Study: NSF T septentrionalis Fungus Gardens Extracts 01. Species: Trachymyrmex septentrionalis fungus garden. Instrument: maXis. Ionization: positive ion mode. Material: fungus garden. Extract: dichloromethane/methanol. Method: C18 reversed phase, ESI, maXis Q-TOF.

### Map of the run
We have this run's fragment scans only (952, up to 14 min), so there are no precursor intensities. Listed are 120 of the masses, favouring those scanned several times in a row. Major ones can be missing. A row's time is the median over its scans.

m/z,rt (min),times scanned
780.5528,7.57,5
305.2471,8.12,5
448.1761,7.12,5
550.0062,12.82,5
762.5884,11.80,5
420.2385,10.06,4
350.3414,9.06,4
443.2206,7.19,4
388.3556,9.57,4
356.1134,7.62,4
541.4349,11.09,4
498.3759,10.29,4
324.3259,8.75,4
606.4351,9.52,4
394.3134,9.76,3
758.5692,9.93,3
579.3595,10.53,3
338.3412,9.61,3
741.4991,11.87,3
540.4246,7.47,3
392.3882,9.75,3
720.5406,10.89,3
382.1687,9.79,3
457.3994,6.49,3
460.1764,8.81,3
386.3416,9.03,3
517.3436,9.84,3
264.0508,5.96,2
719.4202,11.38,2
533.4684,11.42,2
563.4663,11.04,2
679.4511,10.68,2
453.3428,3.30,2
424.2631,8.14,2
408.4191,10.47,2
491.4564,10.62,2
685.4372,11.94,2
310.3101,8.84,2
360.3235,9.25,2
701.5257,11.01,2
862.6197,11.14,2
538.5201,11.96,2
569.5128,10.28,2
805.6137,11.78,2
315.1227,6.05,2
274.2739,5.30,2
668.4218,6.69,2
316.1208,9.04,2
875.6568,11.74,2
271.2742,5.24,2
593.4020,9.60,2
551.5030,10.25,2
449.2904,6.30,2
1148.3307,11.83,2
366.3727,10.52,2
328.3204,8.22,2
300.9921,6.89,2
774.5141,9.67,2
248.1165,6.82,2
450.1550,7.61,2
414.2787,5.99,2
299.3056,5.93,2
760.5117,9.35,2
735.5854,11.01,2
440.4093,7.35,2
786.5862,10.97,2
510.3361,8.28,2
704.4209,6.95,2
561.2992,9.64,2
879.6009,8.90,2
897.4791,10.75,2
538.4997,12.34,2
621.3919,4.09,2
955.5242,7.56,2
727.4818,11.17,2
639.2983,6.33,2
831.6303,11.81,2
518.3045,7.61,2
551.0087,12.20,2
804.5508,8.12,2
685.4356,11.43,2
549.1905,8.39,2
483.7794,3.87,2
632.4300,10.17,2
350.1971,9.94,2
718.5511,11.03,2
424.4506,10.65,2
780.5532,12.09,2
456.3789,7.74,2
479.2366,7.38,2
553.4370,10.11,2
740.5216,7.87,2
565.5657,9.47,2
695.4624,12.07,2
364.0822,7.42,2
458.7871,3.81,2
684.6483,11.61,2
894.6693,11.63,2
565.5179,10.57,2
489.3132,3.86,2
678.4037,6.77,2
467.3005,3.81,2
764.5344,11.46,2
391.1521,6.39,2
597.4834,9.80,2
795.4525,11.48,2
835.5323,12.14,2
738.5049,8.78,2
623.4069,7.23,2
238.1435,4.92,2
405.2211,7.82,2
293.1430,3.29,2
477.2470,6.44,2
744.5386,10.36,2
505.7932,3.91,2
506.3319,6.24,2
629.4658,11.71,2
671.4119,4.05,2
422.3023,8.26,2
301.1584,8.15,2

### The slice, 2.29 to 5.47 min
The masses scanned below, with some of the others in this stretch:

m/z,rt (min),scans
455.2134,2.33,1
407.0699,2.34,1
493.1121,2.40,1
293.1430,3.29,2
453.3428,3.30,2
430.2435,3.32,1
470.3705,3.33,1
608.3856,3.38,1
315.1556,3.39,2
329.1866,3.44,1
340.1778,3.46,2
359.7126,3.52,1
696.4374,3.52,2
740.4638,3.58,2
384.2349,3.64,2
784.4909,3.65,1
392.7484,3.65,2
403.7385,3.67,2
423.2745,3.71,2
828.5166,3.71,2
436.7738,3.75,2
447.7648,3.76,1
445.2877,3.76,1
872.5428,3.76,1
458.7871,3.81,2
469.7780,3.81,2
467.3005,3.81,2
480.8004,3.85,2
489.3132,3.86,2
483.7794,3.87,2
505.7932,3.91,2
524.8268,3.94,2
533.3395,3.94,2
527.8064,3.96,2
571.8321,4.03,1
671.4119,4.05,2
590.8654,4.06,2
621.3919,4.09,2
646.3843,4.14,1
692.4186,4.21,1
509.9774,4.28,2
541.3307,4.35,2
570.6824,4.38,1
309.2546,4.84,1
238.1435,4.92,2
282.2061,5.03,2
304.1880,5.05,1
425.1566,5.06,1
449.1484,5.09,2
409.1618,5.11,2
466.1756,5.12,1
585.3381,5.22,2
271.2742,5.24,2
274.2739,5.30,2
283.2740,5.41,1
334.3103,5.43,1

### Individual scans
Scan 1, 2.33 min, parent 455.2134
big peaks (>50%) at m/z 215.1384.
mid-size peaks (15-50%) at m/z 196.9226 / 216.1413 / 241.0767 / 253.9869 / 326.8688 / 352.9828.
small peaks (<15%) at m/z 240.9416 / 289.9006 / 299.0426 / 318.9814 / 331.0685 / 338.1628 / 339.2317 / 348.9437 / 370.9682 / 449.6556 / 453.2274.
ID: The ion is C20H31N4O8+. A better scan would help confirm this. Some main peaks are unassigned, so the spectrum may be mixed.

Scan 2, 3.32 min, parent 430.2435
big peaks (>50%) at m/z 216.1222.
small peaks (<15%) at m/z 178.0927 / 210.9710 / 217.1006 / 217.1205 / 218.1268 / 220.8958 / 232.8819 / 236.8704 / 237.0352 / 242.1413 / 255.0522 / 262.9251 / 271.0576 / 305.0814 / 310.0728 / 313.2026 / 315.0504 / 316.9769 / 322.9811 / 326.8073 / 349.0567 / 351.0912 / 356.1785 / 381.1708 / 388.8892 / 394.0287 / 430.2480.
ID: Tentative composition C21H36NO8+. A better scan would help confirm this. Estimated probability 0.79.
Assigned peaks:
- 216.1222 C10H18NO4+
- 217.1006 C17H13+
- 430.2480 C21H36NO8+ precursor

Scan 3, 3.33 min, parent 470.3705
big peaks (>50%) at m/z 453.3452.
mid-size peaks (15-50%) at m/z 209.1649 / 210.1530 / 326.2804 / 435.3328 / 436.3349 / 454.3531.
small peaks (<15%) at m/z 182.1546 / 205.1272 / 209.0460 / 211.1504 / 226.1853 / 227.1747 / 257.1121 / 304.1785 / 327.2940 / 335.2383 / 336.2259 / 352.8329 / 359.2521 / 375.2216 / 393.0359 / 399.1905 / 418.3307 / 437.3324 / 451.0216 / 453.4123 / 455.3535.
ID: Likely formula C24H44N4O4 ([M+NH4]+, ion C24H48N5O4+). Estimated probability 0.87.
Ranked candidates for C24H44N4O4 [M+NH4]+:
- O=C1CCCCC(=O)NCCCCCCNC(=O)CCCCC(=O)NCCCCCCN1 0.45
- O=C1CCCCCNC(=O)CCCCCNC(=O)CCCCCNC(=O)CCCCCN1 0.05
- something else 0.50
Assigned peaks:
- 182.1546 C11H20NO+
- 209.1649 C12H21N2O+
- 227.1747 C12H23N2O2+
- 326.2804 C18H36N3O2+
- 435.3328 C24H43N4O3+
- 453.3452 C24H45N4O4+
- 454.3531 C24H46N4O4+•

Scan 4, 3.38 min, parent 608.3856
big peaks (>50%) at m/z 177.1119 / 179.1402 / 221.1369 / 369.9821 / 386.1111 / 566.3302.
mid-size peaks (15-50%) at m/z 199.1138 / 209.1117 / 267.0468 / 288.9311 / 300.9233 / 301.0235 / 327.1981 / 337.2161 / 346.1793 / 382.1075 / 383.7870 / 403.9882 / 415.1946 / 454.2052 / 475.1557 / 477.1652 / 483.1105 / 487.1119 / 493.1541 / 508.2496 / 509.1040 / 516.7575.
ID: Tentative composition C26H58NO14+. A better scan would help confirm this. Some main peaks are unassigned, so the spectrum may be mixed.

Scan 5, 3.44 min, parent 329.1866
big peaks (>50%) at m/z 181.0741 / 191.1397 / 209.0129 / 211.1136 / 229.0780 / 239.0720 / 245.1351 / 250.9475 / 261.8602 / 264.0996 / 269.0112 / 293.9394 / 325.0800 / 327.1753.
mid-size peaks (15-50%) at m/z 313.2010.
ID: Tentative composition C19H25N2O3+. A better scan would help confirm this. Some main peaks are unassigned, so the spectrum may be mixed.

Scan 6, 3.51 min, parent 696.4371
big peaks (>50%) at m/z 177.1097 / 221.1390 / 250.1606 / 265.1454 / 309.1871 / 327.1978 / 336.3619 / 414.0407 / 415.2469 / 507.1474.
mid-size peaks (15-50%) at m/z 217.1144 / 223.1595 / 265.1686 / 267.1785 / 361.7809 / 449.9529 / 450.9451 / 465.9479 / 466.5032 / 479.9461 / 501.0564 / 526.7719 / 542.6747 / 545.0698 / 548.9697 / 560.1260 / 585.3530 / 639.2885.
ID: Tentative composition C30H66NO16+. A better scan would help confirm this. Some main peaks are unassigned, so the spectrum may be mixed.

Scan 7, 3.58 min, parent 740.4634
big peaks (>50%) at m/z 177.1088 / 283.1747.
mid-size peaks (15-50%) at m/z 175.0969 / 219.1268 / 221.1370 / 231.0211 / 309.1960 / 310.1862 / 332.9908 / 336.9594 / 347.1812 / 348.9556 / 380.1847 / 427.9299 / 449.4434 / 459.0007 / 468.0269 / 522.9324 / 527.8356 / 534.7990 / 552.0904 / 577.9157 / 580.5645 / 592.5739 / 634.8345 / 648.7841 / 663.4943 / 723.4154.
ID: Tentative composition C32H70NO17+. A better scan would help confirm this. Some main peaks are unassigned, so the spectrum may be mixed.

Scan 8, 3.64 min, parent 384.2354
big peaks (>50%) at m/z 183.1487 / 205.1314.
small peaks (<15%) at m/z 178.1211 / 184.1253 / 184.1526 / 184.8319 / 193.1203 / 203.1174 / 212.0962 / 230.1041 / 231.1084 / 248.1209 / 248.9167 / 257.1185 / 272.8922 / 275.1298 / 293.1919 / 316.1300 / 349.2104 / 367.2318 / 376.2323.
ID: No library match. No confident formula.

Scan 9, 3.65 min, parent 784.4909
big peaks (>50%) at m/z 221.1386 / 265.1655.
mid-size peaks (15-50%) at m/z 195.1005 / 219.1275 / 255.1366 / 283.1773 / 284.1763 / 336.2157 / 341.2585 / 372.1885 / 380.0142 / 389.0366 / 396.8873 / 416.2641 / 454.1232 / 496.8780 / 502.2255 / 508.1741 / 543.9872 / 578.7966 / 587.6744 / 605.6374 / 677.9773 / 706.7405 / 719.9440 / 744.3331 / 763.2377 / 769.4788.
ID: Tentative composition C34H74NO18+.

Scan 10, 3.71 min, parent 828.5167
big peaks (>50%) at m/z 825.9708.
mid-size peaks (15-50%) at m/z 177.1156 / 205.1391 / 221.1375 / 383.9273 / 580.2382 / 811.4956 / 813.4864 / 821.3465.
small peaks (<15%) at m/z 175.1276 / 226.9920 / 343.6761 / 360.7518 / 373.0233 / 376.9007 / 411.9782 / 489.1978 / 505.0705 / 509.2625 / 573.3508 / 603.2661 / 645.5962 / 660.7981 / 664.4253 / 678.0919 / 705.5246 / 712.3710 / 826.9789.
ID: Tentative composition C36H78NO19+. A better scan would help confirm this. Some main peaks are unassigned, so the spectrum may be mixed.

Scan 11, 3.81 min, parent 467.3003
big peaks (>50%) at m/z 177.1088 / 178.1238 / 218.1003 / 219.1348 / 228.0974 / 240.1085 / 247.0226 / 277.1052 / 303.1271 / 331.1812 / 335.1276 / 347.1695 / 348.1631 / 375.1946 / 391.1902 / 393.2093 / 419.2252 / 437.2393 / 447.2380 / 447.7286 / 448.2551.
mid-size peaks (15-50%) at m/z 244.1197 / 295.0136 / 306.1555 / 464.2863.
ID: Tentative composition C26H43O7+. Some main peaks are unassigned, so the spectrum may be mixed.

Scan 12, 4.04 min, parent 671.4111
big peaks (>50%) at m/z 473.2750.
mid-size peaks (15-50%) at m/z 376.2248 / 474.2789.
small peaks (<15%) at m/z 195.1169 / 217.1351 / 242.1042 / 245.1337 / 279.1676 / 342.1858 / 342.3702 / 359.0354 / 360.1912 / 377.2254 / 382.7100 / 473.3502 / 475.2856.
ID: [M+H]+ of C35H54N6O7; a weak lead is CC(C)CC(NC(=O)C(Cc1ccccc1)NC(=O)C1CCCN1C(=O)C1CCCN1C(=O)C(NC(=O)C(N)C(C)C)C(C)C)C(=O)O or something close to it. Estimated probability 0.55.
Assigned peaks:
- 342.1858 C24H24NO+
- 360.1912 C19H26N3O4+
- 473.2750 C25H37N4O5+

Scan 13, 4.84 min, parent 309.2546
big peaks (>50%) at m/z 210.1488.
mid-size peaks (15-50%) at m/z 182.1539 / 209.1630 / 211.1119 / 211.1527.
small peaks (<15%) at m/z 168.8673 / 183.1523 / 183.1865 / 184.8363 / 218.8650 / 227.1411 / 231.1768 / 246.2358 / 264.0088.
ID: Likely formula C18H32N2O2 ([M+H]+, ion C18H33N2O2+). A better scan would help confirm this. Estimated probability 0.75.
Assigned peaks:
- 182.1539 C11H20NO+
- 210.1488 C12H20NO2+

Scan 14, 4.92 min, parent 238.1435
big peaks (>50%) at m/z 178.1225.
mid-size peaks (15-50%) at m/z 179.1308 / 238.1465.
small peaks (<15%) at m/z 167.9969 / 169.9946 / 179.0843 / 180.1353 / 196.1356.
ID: Tentative composition C13H20NO3+. Estimated probability 0.57.
Assigned peaks:
- 178.1225 C11H16NO+
- 179.1308 C11H17NO+•

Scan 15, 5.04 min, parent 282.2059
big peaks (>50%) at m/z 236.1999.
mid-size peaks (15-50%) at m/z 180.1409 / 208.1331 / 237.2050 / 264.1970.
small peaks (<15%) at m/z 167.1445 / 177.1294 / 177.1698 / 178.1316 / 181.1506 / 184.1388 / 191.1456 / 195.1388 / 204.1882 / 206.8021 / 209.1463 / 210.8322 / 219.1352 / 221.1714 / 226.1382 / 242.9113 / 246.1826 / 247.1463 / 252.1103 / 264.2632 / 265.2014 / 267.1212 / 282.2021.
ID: The ion is C16H28NO3+. A better scan would help confirm this. Estimated probability 0.93.
Assigned peaks:
- 195.1388 C12H19O2+
- 208.1331 C12H18NO2+
- 236.1999 C15H26NO+

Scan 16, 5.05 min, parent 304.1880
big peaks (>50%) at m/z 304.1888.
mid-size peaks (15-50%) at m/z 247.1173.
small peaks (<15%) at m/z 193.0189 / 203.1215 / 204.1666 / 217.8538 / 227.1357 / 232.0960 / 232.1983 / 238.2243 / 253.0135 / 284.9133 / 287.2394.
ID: The ion is C16H27NNaO3+. Another ion of the same compound would help confirm this.

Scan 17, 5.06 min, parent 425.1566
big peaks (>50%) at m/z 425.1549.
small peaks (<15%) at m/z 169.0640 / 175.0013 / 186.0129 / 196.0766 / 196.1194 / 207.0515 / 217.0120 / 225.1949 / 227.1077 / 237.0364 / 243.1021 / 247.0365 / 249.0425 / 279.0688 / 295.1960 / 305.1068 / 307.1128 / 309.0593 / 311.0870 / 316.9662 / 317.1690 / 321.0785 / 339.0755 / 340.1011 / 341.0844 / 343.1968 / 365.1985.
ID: Tentative composition C22H26NaO7+. A better scan would help confirm this.

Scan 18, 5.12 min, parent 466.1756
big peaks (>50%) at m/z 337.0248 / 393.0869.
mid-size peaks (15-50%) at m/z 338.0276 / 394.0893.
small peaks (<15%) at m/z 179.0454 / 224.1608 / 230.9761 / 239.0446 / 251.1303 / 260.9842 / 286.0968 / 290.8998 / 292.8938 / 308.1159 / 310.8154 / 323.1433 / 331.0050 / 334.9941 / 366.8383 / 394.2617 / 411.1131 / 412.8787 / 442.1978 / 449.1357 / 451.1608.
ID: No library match. Formula candidates: C28H24N3O4+, score 0.23.

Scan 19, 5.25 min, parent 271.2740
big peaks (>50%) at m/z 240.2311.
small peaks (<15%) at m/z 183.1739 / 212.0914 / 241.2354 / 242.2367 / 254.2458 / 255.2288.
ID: Likely formula C16H34N2O ([M+H]+, ion C16H35N2O+). A better scan would help confirm this. Estimated probability 0.93.
Ranked candidates for C16H34N2O [M+H]+:
- N-[3-(methylamino)propyl]dodecanamide, CCCCCCCCCCCC(=O)NCCCNC 0.27
- N-(3-aminopropyl)-N-methyldodecanamide, CCCCCCCCCCCC(=O)N(C)CCCN 0.06
- something else 0.67
Assigned peaks:
- 240.2311 C15H30NO+

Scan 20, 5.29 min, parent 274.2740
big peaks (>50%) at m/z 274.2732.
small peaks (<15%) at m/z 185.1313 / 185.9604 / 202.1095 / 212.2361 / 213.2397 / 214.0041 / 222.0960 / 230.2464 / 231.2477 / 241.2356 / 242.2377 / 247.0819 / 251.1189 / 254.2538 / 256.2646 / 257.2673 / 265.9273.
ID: The ion is C16H36NO2+. A better scan would help confirm this.

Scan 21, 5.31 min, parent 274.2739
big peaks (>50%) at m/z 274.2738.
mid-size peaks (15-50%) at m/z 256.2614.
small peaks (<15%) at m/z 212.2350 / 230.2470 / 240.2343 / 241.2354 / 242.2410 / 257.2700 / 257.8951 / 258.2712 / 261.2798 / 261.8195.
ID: The ion is C16H36NO2+. A better scan would help confirm this.

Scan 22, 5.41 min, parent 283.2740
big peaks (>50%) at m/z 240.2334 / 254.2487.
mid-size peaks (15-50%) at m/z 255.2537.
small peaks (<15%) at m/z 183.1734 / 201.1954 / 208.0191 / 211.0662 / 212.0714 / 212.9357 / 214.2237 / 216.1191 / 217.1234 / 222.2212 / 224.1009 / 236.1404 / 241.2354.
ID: Tentative composition C17H35N2O+. A better scan would help confirm this.

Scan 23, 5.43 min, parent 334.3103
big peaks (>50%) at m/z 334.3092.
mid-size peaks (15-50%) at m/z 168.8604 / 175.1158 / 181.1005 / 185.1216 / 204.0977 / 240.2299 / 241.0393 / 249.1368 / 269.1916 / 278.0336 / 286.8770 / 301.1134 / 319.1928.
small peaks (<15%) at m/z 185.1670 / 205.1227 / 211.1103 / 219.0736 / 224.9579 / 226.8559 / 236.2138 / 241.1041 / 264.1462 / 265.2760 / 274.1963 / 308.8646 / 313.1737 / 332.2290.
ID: Tentative composition C22H40NO+. Some main peaks are unassigned, so the spectrum may be mixed.

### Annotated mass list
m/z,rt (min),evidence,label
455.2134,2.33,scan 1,probably C20H31N4O8+ (the spectrum may be mixed)
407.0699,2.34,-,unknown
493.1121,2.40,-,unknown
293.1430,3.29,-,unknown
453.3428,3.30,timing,probably [M+H]+ of the molecule that gives 470.3705 (C24H44N4O4)
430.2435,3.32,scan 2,tentatively C21H36NO8+
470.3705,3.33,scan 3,probably C24H44N4O4 [M+NH4]+
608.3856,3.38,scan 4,"tentatively C26H58NO14+ (the spectrum may be mixed), in a PEG-type series, so probably a contaminant"
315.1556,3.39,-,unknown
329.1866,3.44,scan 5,tentatively C19H25N2O3+ (the spectrum may be mixed)
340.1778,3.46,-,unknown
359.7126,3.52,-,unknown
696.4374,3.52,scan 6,"tentatively C30H66NO16+ (the spectrum may be mixed), in a PEG-type series, so probably a contaminant"
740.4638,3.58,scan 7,"tentatively C32H70NO17+ (the spectrum may be mixed), in a PEG-type series, so probably a contaminant"
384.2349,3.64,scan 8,unknown
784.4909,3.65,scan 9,"tentatively C34H74NO18+, in a PEG-type series, so probably a contaminant"
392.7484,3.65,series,"probably an ethoxylated polymer, in a series 44.026 Da apart in neutral mass"
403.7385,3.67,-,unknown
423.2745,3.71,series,"probably an ethoxylated polymer, in a series 44.026 Da apart in neutral mass"
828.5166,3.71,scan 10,"tentatively C36H78NO19+ (the spectrum may be mixed), in a PEG-type series, so probably a contaminant"
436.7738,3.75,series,"probably an ethoxylated polymer, in a series 44.026 Da apart in neutral mass"
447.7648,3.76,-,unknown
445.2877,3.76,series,"probably an ethoxylated polymer, in a series 44.026 Da apart in neutral mass"
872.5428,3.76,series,"probably an ethoxylated polymer, in a series 44.026 Da apart in neutral mass"
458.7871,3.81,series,"probably an ethoxylated polymer, in a series 44.026 Da apart in neutral mass"
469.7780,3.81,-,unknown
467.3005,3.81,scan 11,"tentatively C26H43O7+ (the spectrum may be mixed), in a PEG-type series, so probably a contaminant"
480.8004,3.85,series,"probably an ethoxylated polymer, in a series 44.026 Da apart in neutral mass"
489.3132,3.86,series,"probably an ethoxylated polymer, in a series 44.026 Da apart in neutral mass"
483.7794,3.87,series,"probably an ethoxylated polymer, in a series 44.026 Da apart in neutral mass"
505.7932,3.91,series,"probably an ethoxylated polymer, in a series 44.026 Da apart in neutral mass"
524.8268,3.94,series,"probably an ethoxylated polymer, in a series 44.026 Da apart in neutral mass"
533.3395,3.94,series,"probably an ethoxylated polymer, in a series 44.026 Da apart in neutral mass"
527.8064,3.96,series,"probably an ethoxylated polymer, in a series 44.026 Da apart in neutral mass"
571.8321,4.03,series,"probably an ethoxylated polymer, in a series 44.026 Da apart in neutral mass"
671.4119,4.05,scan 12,"tentatively CC(C)CC(NC(=O)C(Cc1ccccc1)NC(=O)C1CCCN1C(=O)C1CCCN1C(=O)C(NC(=O)C(N)C(C)C)C(C)C)C(=O)O or an isomer, C35H54N6O7 [M+H]+"
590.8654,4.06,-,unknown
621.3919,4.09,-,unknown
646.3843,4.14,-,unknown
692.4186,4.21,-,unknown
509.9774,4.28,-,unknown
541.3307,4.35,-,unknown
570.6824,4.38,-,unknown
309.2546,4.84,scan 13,probably C18H32N2O2 [M+H]+
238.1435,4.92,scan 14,tentatively C13H20NO3+
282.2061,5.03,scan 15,probably C16H28NO3+
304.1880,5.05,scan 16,probably C16H27NNaO3+
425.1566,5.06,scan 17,tentatively C22H26NaO7+
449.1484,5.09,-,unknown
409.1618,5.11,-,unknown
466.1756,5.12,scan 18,unknown
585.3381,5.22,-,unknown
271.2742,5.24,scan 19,probably C16H34N2O [M+H]+
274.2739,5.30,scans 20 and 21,probably C16H36NO2+
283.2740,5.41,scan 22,tentatively C17H35N2O+
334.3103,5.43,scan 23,tentatively C22H40NO+ (the spectrum may be mixed)

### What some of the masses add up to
- At 3.33 min, 2 masses probably come from one molecule, C24H44N4O4: 470.3705 [M+NH4]+ and 453.3428 [M+H]+.